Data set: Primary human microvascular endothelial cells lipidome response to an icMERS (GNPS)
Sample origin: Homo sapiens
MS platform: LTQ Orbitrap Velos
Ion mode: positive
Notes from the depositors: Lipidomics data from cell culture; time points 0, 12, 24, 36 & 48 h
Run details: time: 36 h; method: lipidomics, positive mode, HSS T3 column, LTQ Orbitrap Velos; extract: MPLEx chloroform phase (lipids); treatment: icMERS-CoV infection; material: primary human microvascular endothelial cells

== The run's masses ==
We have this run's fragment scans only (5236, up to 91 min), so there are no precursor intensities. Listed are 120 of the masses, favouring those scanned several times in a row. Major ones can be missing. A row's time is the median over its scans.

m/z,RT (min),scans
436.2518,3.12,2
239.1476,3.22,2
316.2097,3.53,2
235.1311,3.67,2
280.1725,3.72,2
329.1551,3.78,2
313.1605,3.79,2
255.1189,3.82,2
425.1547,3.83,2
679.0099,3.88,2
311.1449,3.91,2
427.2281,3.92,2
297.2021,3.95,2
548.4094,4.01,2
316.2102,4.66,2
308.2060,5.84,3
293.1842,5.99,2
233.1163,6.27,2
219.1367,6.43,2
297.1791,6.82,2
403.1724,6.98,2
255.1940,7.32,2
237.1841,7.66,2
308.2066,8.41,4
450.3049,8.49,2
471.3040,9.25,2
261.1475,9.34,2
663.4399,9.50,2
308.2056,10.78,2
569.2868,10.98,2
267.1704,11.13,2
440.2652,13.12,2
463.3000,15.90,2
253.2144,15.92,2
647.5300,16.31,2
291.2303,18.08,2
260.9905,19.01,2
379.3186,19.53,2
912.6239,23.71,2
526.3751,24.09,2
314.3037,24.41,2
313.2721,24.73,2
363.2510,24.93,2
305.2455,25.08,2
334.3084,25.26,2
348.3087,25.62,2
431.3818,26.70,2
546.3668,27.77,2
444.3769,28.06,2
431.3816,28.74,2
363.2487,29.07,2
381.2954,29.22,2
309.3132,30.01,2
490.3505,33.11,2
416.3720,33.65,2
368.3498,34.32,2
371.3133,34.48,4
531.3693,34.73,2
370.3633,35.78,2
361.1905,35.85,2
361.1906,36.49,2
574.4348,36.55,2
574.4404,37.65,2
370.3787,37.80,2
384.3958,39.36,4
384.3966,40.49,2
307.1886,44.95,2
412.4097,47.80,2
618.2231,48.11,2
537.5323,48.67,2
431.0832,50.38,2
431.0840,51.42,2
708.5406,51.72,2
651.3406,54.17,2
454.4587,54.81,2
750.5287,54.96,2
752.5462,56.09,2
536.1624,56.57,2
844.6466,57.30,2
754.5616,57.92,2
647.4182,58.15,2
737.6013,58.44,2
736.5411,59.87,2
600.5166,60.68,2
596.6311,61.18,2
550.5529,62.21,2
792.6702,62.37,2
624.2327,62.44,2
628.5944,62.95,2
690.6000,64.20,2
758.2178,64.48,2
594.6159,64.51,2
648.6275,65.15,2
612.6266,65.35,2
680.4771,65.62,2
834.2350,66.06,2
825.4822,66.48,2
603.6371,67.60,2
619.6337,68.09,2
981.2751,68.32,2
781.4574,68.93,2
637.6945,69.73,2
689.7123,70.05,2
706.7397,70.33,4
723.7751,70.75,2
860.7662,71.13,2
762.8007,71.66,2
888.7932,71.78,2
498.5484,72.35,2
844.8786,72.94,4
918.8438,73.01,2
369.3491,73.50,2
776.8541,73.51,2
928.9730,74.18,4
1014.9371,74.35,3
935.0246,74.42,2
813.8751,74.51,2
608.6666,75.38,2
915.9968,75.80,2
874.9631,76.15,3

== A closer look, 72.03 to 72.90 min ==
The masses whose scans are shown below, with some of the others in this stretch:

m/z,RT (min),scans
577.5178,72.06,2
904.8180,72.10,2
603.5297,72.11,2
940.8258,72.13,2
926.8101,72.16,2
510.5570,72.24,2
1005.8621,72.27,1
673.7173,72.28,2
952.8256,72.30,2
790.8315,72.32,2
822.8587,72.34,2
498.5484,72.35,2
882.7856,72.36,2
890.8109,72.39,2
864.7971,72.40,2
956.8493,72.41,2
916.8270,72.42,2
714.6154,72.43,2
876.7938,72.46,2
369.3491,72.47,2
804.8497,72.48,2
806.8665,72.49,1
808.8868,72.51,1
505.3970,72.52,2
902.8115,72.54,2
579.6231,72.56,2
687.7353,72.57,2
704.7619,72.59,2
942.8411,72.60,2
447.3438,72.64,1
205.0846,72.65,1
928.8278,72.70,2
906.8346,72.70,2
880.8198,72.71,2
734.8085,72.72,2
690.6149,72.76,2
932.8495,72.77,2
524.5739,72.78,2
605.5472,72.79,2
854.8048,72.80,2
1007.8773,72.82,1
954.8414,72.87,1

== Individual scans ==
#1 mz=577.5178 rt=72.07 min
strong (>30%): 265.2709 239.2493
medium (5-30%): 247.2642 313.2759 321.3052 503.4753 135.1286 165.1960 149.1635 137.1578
Composition C37H69O4+; not identified further. A better scan would help confirm this.

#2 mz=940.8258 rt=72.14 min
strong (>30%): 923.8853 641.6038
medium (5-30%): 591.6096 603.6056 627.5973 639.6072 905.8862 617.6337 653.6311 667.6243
Ion formula probably C60H110NO6+. Much of the strong signal is not assigned to this ion.

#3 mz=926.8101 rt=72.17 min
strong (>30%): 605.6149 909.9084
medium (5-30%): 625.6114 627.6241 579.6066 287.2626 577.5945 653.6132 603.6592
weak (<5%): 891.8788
Ion formula probably C59H108NO6+.

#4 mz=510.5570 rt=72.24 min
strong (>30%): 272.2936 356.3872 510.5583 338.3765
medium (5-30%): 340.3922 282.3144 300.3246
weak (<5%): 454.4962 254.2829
Likely formula C34H72NO ([M]+, ion C34H72NO+). (p = 0.77).
Annotated peaks: 272.2936 C17H38NO+; 282.3144 C19H40N+; 300.3246 C19H42NO+; 338.3765 C23H48N+ (C11H24O lost); 340.3922 C23H50N+ (C11H22O lost); 356.3872 C23H50NO+ (C11H22 lost); 510.5583 C34H72NO+ precursor
Ranked candidates for C34H72NO [M]+: CCCCCCCCCCCCCCCCC[N+](CCO)(CCCC)CCCCCCCCCCC (in silico) 0.14; none of these 0.86

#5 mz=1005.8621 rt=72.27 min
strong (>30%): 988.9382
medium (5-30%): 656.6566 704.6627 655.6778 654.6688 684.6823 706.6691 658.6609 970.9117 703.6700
Ion formula probably C65H114NO6+. The selected precursor is its M+1 isotope peak.

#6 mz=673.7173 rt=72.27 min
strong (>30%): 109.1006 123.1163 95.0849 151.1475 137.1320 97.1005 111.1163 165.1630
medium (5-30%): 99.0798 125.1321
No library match. Formula candidates: C47H93O+, score 0.49. Fragments with one fitting formula: 165.1630 C12H21+, 151.1475 C11H19+, 137.1320 C10H17+, 125.1321 C9H17+, 123.1163 C9H15+, 111.1163 C8H15+, 109.1006 C8H13+, 97.1005 C7H13+, 95.0849 C7H11+.

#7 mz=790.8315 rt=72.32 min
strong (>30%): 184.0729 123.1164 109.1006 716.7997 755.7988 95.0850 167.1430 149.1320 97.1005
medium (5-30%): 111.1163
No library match. No formula scored well. Losses from the precursor: H2O + NH3 to 755.7988. Fragments with one fitting formula: 167.1430 C11H19O+, 149.1320 C11H17+, 123.1164 C9H15+, 111.1163 C8H15+, 109.1006 C8H13+, 97.1005 C7H13+, 95.0850 C7H11+.

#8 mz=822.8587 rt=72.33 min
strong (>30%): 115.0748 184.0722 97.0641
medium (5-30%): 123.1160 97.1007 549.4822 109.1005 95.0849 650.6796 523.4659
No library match. No formula scored well. Fragments with one fitting formula: 123.1160 C9H15+, 109.1005 C8H13+, 97.1007 C7H13+, 95.0849 C7H11+.

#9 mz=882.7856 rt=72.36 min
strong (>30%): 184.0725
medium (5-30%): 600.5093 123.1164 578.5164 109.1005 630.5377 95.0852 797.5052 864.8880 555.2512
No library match. No formula scored well. Fragments with one fitting formula: 123.1164 C9H15+, 109.1005 C8H13+, 95.0852 C7H11+.

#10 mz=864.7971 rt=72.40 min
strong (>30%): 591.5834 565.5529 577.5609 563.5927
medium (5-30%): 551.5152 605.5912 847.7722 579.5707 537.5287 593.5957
Ion formula probably C54H106NO6+.

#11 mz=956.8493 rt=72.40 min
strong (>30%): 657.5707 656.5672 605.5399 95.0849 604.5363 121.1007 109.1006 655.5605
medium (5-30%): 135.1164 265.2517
Ion formula probably C61H112NO6+. The selected precursor is its M+2 isotope peak. (p = 0.75)

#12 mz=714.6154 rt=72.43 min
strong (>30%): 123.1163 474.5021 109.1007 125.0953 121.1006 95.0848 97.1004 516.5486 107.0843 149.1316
Ion formula probably C49H80NO2+. (p = 0.80).
Annotated peaks: 95.0848 C7H11+; 97.1004 C7H13+; 107.0843 C8H11+; 109.1007 C8H13+; 121.1006 C9H13+; 123.1163 C9H15+; 125.0953 C8H13O+; 149.1316 C11H17+; 474.5021 C33H64N+; 516.5486 C36H70N+ (C13H10O2 lost)

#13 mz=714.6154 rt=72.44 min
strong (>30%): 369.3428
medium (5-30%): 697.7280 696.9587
Ion formula probably C49H80NO2+. Much of the strong signal is not assigned to this ion.

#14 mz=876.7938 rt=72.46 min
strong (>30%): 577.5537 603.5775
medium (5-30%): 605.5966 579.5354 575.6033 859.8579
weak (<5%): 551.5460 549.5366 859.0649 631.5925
Ion formula probably C55H106NO6+.
Annotated peaks: 577.5537 C38H73O3+; 579.5354 C37H71O4+

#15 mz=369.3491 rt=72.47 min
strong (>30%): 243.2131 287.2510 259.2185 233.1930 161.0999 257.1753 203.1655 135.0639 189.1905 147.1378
Composition C27H45+; not identified further. A better scan would help confirm this. Much of the strong signal is not assigned to this ion.

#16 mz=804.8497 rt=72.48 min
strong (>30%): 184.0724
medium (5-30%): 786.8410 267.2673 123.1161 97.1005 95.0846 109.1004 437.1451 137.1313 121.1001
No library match. No formula scored well. Losses from the precursor: H2O to 786.8410. Fragments with one fitting formula: 137.1313 C10H17+, 123.1161 C9H15+, 121.1001 C9H13+, 109.1004 C8H13+, 97.1005 C7H13+, 95.0846 C7H11+.

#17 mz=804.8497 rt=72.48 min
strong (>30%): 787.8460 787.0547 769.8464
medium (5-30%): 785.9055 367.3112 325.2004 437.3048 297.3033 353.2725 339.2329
Ion formula probably C54H110NO2+. A better scan would help confirm this. (p = 0.77)

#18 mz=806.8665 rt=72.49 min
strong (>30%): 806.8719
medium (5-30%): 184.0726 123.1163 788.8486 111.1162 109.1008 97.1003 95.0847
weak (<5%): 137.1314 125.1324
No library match. No formula scored well. Fragments with one fitting formula: 137.1314 C10H17+, 125.1324 C9H17+, 123.1163 C9H15+, 111.1162 C8H15+, 109.1008 C8H13+, 97.1003 C7H13+, 95.0847 C7H11+.

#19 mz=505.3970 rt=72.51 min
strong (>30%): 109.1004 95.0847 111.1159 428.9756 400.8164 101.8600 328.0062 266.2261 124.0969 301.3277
Ion formula probably C30H53N2O4+.

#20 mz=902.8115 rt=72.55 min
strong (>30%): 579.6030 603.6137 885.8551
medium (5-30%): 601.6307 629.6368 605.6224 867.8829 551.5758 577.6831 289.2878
Ion formula probably C57H108NO6+. A better scan would help confirm this.

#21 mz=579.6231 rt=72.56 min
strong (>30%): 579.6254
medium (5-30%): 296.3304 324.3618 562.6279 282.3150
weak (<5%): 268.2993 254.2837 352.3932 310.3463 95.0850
Ion formula probably C39H80NO+. The selected precursor is its M+1 isotope peak. (p = 0.77)

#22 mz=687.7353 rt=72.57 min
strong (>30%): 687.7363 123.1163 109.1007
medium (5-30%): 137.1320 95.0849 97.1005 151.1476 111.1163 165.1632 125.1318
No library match. Formula candidates: C48H95O+, score 0.71. Top candidate: [M+H]+ of C48H94O. Assuming C48H95O+: assigned product ions: 165.1632 C12H21+, 151.1476 C11H19+, 137.1320 C10H17+, 125.1318 C9H17+, 123.1163 C9H15+, 111.1163 C8H15+, 109.1007 C8H13+, 97.1005 C7H13+, 95.0849 C7H11+.

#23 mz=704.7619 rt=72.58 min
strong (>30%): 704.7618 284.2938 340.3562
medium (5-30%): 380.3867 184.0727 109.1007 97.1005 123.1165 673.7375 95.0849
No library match. Formula candidates: C48H98NO+, score 0.52. Assuming C48H98NO+: fragments: 380.3867 C25H50NO+, 340.3562 C22H46NO+, 284.2938 C18H38NO+, 123.1165 C9H15+, 109.1007 C8H13+, 97.1005 C7H13+, 95.0849 C7H11+.

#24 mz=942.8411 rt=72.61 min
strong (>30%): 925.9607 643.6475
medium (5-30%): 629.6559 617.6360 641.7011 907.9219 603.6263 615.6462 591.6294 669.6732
Ion formula probably C60H112NO6+.

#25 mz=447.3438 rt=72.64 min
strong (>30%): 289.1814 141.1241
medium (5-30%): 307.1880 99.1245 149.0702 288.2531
Ion formula probably C28H47O4+.

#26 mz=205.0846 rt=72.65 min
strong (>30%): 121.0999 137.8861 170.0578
Ion formula probably C12H13O3+.

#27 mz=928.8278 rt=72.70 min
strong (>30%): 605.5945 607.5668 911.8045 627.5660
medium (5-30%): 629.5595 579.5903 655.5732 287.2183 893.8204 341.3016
Composition C59H110NO6+; not identified further. (p = 0.91). Likely class: Glycerolipids.
Annotated peaks: 341.3016 C21H41O3+; 627.5660 C42H75O3+; 911.8045 C59H107O6+ (NH3 lost)

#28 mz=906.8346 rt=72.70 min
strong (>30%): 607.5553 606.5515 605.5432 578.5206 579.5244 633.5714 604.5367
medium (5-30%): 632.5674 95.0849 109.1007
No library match. No formula scored well. Fragments with one fitting formula: 109.1007 C8H13+, 95.0849 C7H11+.

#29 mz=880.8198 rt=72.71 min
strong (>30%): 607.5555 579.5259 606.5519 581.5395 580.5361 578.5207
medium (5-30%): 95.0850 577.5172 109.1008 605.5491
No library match. No formula scored well. Fragments with one fitting formula: 109.1008 C8H13+, 95.0850 C7H11+.

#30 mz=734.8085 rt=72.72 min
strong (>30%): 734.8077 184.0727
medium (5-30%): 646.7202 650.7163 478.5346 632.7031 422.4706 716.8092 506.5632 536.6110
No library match. No formula scored well.

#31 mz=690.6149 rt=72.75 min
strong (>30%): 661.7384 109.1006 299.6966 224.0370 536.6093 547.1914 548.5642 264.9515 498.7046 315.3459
Ion formula probably C47H80NO2+. A better scan would help confirm this.

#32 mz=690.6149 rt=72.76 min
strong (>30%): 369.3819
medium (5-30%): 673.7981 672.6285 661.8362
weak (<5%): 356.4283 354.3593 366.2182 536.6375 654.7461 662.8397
Ion formula probably C47H80NO2+. A better scan would help confirm this.

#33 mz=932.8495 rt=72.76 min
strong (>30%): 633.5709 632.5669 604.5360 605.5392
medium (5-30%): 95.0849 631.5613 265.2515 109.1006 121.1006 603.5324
Ion formula probably C59H112NO6+. The selected precursor is its M+2 isotope peak.

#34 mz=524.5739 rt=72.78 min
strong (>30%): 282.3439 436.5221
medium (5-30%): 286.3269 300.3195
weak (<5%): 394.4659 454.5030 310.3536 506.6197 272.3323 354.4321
Composition C35H74NO+; not identified further. A better scan would help confirm this. Much of the strong signal is not assigned to this ion.

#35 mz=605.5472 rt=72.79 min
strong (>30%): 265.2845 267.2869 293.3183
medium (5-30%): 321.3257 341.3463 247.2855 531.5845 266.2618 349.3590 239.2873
Composition C39H73O4+; not identified further. A better scan would help confirm this.

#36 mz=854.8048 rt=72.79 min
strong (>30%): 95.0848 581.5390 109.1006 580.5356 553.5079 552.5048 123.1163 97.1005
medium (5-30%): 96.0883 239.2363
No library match. No formula scored well. Fragments with one fitting formula: 123.1163 C9H15+, 109.1006 C8H13+, 97.1005 C7H13+, 95.0848 C7H11+.

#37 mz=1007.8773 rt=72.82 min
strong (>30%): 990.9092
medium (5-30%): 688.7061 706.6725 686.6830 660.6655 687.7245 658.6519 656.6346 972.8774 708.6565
Ion formula probably C65H116NO6+. The selected precursor is its M+1 isotope peak.

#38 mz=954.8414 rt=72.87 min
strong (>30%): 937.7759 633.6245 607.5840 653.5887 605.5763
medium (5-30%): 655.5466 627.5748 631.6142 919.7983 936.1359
Ion formula probably C61H112NO6+.

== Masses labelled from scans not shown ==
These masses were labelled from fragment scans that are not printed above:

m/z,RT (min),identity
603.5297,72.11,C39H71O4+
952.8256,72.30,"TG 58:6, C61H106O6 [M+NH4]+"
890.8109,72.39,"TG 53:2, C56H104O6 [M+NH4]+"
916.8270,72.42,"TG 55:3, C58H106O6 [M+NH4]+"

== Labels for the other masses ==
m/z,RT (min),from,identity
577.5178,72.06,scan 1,probably C37H69O4+
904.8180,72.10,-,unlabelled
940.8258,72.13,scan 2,tentatively C60H110NO6+ (the spectrum may be mixed)
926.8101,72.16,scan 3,tentatively C59H108NO6+
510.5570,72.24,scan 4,probably C34H72NO [M]+
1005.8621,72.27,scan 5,perhaps an isotope peak of C65H114NO6+
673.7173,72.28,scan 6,unlabelled
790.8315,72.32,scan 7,unlabelled
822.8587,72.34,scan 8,unlabelled
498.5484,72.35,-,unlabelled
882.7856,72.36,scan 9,unlabelled
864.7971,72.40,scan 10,tentatively C54H106NO6+
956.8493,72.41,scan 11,perhaps an isotope peak of C61H112NO6+
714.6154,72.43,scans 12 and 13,tentatively C49H80NO2+
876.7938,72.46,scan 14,tentatively C55H106NO6+
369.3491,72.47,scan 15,probably C27H45+ (the spectrum may be mixed)
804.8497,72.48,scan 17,tentatively C54H110NO2+
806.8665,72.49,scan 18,unlabelled
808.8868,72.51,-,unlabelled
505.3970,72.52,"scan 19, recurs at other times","tentatively C30H53N2O4+ (perhaps background, or a peak's tail)"
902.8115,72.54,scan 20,tentatively C57H108NO6+
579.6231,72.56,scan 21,perhaps an isotope peak of C39H80NO+
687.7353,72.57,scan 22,unlabelled
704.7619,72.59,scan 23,unlabelled
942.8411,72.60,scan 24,tentatively C60H112NO6+
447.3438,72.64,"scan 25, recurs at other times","tentatively C28H47O4+ (perhaps background, or a peak's tail)"
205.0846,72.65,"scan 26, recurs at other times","tentatively C12H13O3+ (perhaps background, or a peak's tail)"
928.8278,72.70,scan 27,C59H110NO6+
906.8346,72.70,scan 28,unlabelled
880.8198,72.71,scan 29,unlabelled
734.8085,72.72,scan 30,unlabelled
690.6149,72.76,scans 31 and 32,tentatively C47H80NO2+
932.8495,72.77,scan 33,perhaps an isotope peak of C59H112NO6+
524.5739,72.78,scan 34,probably C35H74NO+ (the spectrum may be mixed)
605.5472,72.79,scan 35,probably C39H73O4+
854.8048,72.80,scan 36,unlabelled
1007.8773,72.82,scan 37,perhaps an isotope peak of C65H116NO6+
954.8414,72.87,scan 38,tentatively C61H112NO6+